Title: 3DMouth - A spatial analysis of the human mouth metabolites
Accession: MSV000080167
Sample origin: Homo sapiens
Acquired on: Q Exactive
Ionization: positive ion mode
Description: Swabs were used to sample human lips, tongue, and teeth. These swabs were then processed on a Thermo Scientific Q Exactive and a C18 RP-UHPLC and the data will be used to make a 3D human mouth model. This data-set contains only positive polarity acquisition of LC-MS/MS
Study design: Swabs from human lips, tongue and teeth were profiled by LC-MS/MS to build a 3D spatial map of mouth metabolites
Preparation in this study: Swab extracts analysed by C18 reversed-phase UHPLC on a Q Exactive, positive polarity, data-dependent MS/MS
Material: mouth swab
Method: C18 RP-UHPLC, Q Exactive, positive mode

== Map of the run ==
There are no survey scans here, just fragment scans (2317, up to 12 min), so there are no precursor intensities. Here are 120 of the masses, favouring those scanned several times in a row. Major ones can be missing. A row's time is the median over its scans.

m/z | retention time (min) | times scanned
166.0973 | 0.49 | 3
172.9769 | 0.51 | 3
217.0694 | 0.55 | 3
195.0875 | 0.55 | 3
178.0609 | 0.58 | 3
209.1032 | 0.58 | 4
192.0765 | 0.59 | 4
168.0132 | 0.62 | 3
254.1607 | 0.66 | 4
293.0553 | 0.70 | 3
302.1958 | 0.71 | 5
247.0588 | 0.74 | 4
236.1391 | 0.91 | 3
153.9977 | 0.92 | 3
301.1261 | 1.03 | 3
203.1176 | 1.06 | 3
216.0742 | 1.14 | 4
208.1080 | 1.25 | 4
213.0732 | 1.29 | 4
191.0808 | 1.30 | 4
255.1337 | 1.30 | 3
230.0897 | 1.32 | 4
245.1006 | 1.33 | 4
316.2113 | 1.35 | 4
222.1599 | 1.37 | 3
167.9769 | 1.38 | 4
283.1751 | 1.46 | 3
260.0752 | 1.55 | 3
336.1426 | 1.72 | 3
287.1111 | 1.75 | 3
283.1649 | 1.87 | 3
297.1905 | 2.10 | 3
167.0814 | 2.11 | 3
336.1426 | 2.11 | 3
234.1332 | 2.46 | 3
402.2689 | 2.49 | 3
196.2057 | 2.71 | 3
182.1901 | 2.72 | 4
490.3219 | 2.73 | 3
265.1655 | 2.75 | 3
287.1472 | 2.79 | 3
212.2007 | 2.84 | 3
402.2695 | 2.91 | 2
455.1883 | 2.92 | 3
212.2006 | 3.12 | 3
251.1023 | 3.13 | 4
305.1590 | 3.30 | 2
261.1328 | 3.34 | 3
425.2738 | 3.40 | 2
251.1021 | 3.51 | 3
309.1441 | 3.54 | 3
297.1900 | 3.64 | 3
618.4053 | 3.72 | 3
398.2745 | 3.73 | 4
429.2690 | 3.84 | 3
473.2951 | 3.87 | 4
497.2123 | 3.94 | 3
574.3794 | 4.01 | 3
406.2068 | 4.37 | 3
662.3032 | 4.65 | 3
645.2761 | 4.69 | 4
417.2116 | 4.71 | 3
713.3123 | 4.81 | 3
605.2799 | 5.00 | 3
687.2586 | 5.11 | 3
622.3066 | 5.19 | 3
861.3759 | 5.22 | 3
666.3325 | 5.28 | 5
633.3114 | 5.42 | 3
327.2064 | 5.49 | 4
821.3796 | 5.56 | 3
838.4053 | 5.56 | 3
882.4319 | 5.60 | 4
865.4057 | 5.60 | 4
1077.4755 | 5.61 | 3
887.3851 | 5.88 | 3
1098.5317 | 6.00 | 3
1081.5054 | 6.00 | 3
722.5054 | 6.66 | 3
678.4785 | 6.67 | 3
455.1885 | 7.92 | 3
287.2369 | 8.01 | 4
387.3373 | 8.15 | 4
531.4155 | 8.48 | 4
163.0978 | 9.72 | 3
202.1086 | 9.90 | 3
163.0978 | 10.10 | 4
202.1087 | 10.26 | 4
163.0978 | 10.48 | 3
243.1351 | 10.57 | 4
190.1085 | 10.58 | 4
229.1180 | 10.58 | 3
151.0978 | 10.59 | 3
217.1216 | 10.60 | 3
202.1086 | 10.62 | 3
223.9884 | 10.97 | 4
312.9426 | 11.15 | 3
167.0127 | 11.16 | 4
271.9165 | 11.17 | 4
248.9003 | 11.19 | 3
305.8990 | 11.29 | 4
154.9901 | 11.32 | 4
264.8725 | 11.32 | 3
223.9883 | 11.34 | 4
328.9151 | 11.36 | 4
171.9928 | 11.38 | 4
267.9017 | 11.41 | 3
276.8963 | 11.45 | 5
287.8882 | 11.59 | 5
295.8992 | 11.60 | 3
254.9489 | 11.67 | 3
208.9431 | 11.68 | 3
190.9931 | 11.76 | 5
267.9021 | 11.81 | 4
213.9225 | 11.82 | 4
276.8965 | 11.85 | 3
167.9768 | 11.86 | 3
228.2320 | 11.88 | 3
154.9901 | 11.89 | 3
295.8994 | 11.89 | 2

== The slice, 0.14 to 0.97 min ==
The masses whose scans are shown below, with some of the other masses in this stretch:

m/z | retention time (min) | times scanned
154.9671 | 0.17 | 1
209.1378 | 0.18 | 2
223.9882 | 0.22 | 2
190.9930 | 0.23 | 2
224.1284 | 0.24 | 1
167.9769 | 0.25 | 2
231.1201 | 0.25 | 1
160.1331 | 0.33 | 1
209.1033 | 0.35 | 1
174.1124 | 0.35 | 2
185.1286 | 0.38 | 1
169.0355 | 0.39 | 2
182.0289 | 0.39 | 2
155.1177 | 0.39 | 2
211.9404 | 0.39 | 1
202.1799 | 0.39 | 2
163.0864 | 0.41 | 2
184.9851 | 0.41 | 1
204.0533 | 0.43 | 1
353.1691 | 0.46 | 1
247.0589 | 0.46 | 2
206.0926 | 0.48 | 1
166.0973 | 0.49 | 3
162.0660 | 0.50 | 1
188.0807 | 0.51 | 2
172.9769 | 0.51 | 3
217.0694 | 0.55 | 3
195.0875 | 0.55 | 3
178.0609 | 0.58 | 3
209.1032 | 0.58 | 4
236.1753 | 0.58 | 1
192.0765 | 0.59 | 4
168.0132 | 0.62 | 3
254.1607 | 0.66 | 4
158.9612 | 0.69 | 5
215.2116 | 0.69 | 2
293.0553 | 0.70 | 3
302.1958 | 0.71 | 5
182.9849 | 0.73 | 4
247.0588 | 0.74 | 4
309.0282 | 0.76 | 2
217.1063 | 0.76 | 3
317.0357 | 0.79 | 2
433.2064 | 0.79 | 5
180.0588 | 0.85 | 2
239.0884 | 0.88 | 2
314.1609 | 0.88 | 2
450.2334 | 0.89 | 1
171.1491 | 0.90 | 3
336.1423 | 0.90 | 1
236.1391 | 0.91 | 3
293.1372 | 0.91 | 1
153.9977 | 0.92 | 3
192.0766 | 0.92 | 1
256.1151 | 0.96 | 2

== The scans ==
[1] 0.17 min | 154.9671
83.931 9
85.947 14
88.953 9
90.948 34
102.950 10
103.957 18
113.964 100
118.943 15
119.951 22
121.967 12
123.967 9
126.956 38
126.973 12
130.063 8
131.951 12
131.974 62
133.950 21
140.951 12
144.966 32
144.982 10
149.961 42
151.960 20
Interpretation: Reads as inorganic or metal-containing ion.

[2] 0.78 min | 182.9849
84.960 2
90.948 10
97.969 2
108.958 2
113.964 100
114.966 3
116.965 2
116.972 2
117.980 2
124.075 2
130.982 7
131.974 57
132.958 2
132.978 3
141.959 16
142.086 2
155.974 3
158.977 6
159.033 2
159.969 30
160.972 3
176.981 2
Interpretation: Reads as inorganic or metal-containing ion.

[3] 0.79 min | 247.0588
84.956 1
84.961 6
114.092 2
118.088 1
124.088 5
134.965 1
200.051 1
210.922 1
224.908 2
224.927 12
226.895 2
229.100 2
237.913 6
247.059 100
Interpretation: Ion formula C9H12KN4O2+; adduct and structure open. This ion alone may not settle the call.

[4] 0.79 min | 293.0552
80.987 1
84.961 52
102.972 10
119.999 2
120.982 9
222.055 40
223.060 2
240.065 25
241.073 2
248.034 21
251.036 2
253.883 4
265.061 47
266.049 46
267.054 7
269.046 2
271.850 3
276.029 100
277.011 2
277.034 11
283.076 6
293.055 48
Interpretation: Probably not a sample metabolite as such: iron adduct ion, FeC10H18N2O3Na+.

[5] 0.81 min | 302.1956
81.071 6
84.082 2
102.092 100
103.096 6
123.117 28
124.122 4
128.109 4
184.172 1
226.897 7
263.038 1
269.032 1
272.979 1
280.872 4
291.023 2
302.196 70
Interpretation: Ion C15H28NO5+, likely [M+H]+ of C15H27NO5; structure open. This scan alone may not settle the call.
Annotated peaks:
- 302.196: C15H28NO5+ precursor
- 123.117: C9H15+
- 102.092: C5H12NO+
Ranked candidates for C15H27NO5 [M+H]+:
- 0.42 CC1(C)CC(O)CC(C)(C)N1CCOC(=O)CCC(=O)O
- 0.58 other

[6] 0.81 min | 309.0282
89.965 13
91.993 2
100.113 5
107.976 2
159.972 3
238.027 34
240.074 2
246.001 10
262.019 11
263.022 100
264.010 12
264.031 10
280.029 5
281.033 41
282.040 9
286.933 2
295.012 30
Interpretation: Ranked ion formulas (unconfirmed): C13H10ClN2O5+ 0.22. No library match.

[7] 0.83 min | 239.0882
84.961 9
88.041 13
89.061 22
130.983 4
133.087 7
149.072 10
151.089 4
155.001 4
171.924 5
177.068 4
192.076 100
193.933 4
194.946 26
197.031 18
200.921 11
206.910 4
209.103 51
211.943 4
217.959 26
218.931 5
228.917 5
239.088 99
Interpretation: Ion formula C10H16NaO5+; adduct and structure open. This ion alone may not settle the call.

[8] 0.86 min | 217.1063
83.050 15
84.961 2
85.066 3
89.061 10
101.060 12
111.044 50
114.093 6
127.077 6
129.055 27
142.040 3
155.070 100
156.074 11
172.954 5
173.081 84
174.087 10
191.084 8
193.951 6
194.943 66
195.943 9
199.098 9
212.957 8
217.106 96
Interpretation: Tentatively Lactone G (AA-DEG), O=C1CCCCC(=O)OCCOCCO1 (C10H16O5, [M+H]+). This scan alone may not settle the call.
Annotated peaks:
- 217.106: C10H17O5+ precursor
- 199.098: C10H15O4+ (H2O lost)
- 173.081: C8H13O4+ (C2H4O lost)
- 129.055: C6H9O3+ (C4H8O2 lost)
- 111.044: C6H7O2+
- 101.060: C5H9O2+
- 83.050: C5H7O+
Ranked candidates for C10H16O5 [M+H]+:
- 0.55 Lactone G (AA-DEG), O=C1CCCCC(=O)OCCOCCO1
- 0.45 other

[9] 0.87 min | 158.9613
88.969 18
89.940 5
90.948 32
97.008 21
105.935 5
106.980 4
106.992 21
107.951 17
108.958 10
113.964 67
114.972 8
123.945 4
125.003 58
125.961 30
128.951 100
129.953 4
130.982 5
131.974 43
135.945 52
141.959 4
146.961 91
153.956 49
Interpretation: Reads as inorganic or metal-containing ion.

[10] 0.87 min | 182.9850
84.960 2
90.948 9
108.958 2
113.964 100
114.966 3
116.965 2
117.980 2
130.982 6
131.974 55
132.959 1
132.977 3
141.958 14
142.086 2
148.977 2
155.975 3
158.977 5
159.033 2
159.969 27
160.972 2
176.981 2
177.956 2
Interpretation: Reads as inorganic or metal-containing ion.

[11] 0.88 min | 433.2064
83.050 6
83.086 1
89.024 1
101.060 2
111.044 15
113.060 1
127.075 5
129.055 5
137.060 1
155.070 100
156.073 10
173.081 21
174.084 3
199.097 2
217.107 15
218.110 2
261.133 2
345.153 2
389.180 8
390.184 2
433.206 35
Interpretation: Tentatively 1,4,7,14,17,20-hexaoxacyclohexacosane-8,13,21,26-tetrone, O=C1CCCCC(=O)OCCOCCOC(=O)CCCCC(=O)OCCOCCO1 (C20H32O10, [M+H]+). Likely class: Carboxylic acids and derivatives.
Annotated peaks:
- 433.206: C20H33O10+ precursor
- 389.180: C18H29O9+ (C2H4O lost)
- 217.107: C10H17O5+
- 173.081: C8H13O4+
- 129.055: C6H9O3+
- 127.075: C7H11O2+
- 111.044: C6H7O2+
- 83.050: C5H7O+
Ranked candidates for C20H32O10 [M+H]+:
- 0.67 1,4,7,14,17,20-hexaoxacyclohexacosane-8,13,21,26-tetrone, O=C1CCCCC(=O)OCCOCCOC(=O)CCCCC(=O)OCCOCCO1
- 0.33 other

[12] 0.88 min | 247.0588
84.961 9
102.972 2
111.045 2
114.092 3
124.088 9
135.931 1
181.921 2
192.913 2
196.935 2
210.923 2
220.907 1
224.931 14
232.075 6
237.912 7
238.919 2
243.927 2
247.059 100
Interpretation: Best ion formula, uncertain: C9H12KN4O2+. This ion alone may not settle the call.

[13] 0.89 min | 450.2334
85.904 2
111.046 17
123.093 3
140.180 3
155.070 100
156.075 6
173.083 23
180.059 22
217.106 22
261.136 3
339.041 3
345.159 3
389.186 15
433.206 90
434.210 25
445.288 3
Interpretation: Ion C20H36NO10+, likely [M+NH4]+ of C20H32O10; structure open. This scan alone may not settle the call.
Annotated peaks:
- 433.206: C20H33O10+ (NH3 lost)
- 217.106: C10H17O5+
Ranked candidates for C20H32O10 [M+NH4]+:
- 0.37 1,4,7,14,17,20-hexaoxacyclohexacosane-8,13,21,26-tetrone, O=C1CCCCC(=O)OCCOCCOC(=O)CCCCC(=O)OCCOCCO1
- 0.63 other

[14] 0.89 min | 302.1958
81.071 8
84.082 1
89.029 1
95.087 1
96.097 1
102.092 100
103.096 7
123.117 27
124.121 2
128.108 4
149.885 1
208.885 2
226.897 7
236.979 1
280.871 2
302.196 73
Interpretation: Ion formula C15H28NO5+; adduct and structure open. This scan alone may not settle the call.
Annotated peaks:
- 302.196: C15H28NO5+ precursor
- 123.117: C9H15+
- 102.092: C5H12NO+
Ranked candidates for C15H27NO5 [M+H]+:
- 0.12 CC1(C)CC(OC(=O)CCC(=O)O)CC(C)(C)N1CCO
- 0.88 other

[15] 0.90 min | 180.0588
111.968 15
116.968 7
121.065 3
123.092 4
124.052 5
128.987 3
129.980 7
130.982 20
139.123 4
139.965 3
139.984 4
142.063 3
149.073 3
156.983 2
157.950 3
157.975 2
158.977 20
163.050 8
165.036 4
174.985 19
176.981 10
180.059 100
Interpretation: No formula scored well. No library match.

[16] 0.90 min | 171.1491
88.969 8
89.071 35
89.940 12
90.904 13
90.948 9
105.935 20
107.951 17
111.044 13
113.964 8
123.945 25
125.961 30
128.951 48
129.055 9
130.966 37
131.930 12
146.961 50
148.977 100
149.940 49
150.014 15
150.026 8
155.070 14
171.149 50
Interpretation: Best ion formula, uncertain: C9H19N2O+. This scan alone may not settle the call. Much of the strong signal is not assigned to this ion.

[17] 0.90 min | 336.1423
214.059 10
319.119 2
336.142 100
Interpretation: Best ion formula, uncertain: C16H19N5NaO2+. This ion alone may not settle the call.
Annotated peaks:
- 336.142: C16H19N5NaO2+ precursor
- 319.119: C16H16N4NaO2+ (NH3 lost)
- 214.059: C9H9N3NaO2+

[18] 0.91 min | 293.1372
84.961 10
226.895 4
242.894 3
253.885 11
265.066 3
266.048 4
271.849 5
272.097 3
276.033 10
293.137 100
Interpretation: Ion formula C15H18N4NaO+; adduct and structure open. This ion alone may not settle the call.

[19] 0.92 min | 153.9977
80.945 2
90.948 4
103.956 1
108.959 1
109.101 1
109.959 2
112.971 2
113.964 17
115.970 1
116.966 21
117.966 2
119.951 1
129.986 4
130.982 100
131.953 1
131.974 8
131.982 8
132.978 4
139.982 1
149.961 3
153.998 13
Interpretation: Reads as inorganic or metal-containing ion.

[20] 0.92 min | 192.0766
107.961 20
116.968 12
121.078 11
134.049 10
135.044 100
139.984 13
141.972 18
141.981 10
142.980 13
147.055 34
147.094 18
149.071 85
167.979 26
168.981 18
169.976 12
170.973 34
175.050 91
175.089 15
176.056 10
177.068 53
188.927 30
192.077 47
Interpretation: Ion C9H10N3O2+, likely [M+H]+ of C9H9N3O2; structure open.

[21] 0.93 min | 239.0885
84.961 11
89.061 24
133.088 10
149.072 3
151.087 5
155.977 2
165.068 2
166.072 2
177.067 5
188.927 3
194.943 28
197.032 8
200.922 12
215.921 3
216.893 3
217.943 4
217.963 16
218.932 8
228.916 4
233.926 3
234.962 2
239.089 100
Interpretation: Best ion formula, uncertain: C10H16NaO5+. This ion alone may not settle the call.

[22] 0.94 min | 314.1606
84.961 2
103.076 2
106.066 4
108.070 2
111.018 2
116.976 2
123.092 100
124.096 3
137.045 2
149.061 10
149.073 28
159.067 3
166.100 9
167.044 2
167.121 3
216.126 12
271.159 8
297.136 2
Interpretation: Best ion formula, uncertain: C16H20N5O2+. This scan alone may not settle the call.
Annotated peaks:
- 149.061: C9H9O2+
- 123.092: C7H11N2+

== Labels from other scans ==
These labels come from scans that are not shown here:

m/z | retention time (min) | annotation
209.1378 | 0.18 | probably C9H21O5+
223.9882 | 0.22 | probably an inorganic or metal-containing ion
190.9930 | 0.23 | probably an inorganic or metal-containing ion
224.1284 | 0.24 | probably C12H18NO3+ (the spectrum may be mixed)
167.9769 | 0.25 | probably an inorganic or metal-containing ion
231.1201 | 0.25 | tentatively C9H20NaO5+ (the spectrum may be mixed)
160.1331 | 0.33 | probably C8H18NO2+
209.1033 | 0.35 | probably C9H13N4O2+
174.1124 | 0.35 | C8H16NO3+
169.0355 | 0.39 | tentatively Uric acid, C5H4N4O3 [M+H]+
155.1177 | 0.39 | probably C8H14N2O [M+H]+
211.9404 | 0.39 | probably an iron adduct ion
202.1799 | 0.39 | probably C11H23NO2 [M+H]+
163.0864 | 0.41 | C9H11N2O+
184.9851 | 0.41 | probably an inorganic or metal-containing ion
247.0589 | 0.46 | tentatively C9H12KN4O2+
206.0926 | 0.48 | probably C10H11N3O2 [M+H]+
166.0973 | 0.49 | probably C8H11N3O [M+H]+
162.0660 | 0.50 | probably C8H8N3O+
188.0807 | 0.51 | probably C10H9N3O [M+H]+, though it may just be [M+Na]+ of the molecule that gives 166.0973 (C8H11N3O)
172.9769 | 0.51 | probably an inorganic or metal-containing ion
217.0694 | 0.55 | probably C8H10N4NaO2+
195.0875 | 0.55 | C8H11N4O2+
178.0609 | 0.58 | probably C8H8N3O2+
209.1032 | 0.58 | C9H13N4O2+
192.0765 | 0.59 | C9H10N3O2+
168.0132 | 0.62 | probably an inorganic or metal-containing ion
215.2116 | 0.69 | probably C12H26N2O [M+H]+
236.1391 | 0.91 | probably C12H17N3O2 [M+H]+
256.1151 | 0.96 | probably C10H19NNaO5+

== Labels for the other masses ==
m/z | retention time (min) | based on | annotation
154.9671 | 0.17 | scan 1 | probably an inorganic or metal-containing ion
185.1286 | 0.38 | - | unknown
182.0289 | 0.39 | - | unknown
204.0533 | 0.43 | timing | probably [M+K]+ of the molecule that gives 166.0973 (C8H11N3O)
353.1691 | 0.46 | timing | probably [2M+Na]+ of the molecule that gives 166.0973 (C8H11N3O)
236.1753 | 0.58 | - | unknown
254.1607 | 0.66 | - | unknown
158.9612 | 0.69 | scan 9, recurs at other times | probably an inorganic or metal-containing ion (perhaps background, or a peak's tail)
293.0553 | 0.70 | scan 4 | probably an iron adduct ion
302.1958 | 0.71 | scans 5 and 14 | probably C15H27NO5 [M+H]+
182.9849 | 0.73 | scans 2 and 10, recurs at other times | probably an inorganic or metal-containing ion (perhaps background, or a peak's tail)
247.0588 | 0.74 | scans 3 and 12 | probably C9H12KN4O2+
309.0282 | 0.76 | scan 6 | unknown
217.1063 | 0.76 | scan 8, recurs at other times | tentatively Lactone G (AA-DEG), C10H16O5 [M+H]+, usually a lab contaminant (perhaps background, or a peak's tail)
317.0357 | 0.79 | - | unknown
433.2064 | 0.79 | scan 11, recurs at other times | tentatively 1,4,7,14,17,20-hexaoxacyclohexacosane-8,13,21,26-tetrone, C20H32O10 [M+H]+, usually a lab contaminant (perhaps background, or a peak's tail)
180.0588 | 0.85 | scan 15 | unknown
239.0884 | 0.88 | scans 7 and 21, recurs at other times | probably C10H16NaO5+ (perhaps background, or a peak's tail)
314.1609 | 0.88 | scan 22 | tentatively C16H20N5O2+
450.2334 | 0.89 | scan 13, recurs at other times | probably C20H32O10 [M+NH4]+ (perhaps background, or a peak's tail)
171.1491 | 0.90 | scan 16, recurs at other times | tentatively C9H19N2O+ (the spectrum may be mixed) (perhaps background, or a peak's tail)
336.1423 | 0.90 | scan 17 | tentatively C16H19N5NaO2+
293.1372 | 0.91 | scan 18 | probably C15H18N4NaO+
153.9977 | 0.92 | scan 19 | probably an inorganic or metal-containing ion
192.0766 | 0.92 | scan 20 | probably C9H9N3O2 [M+H]+

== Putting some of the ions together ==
- At 0.49 min, 3 masses probably come from one molecule, C8H11N3O: 166.0973 [M+H]+, 204.0533 [M+K]+ and 353.1691 [2M+Na]+.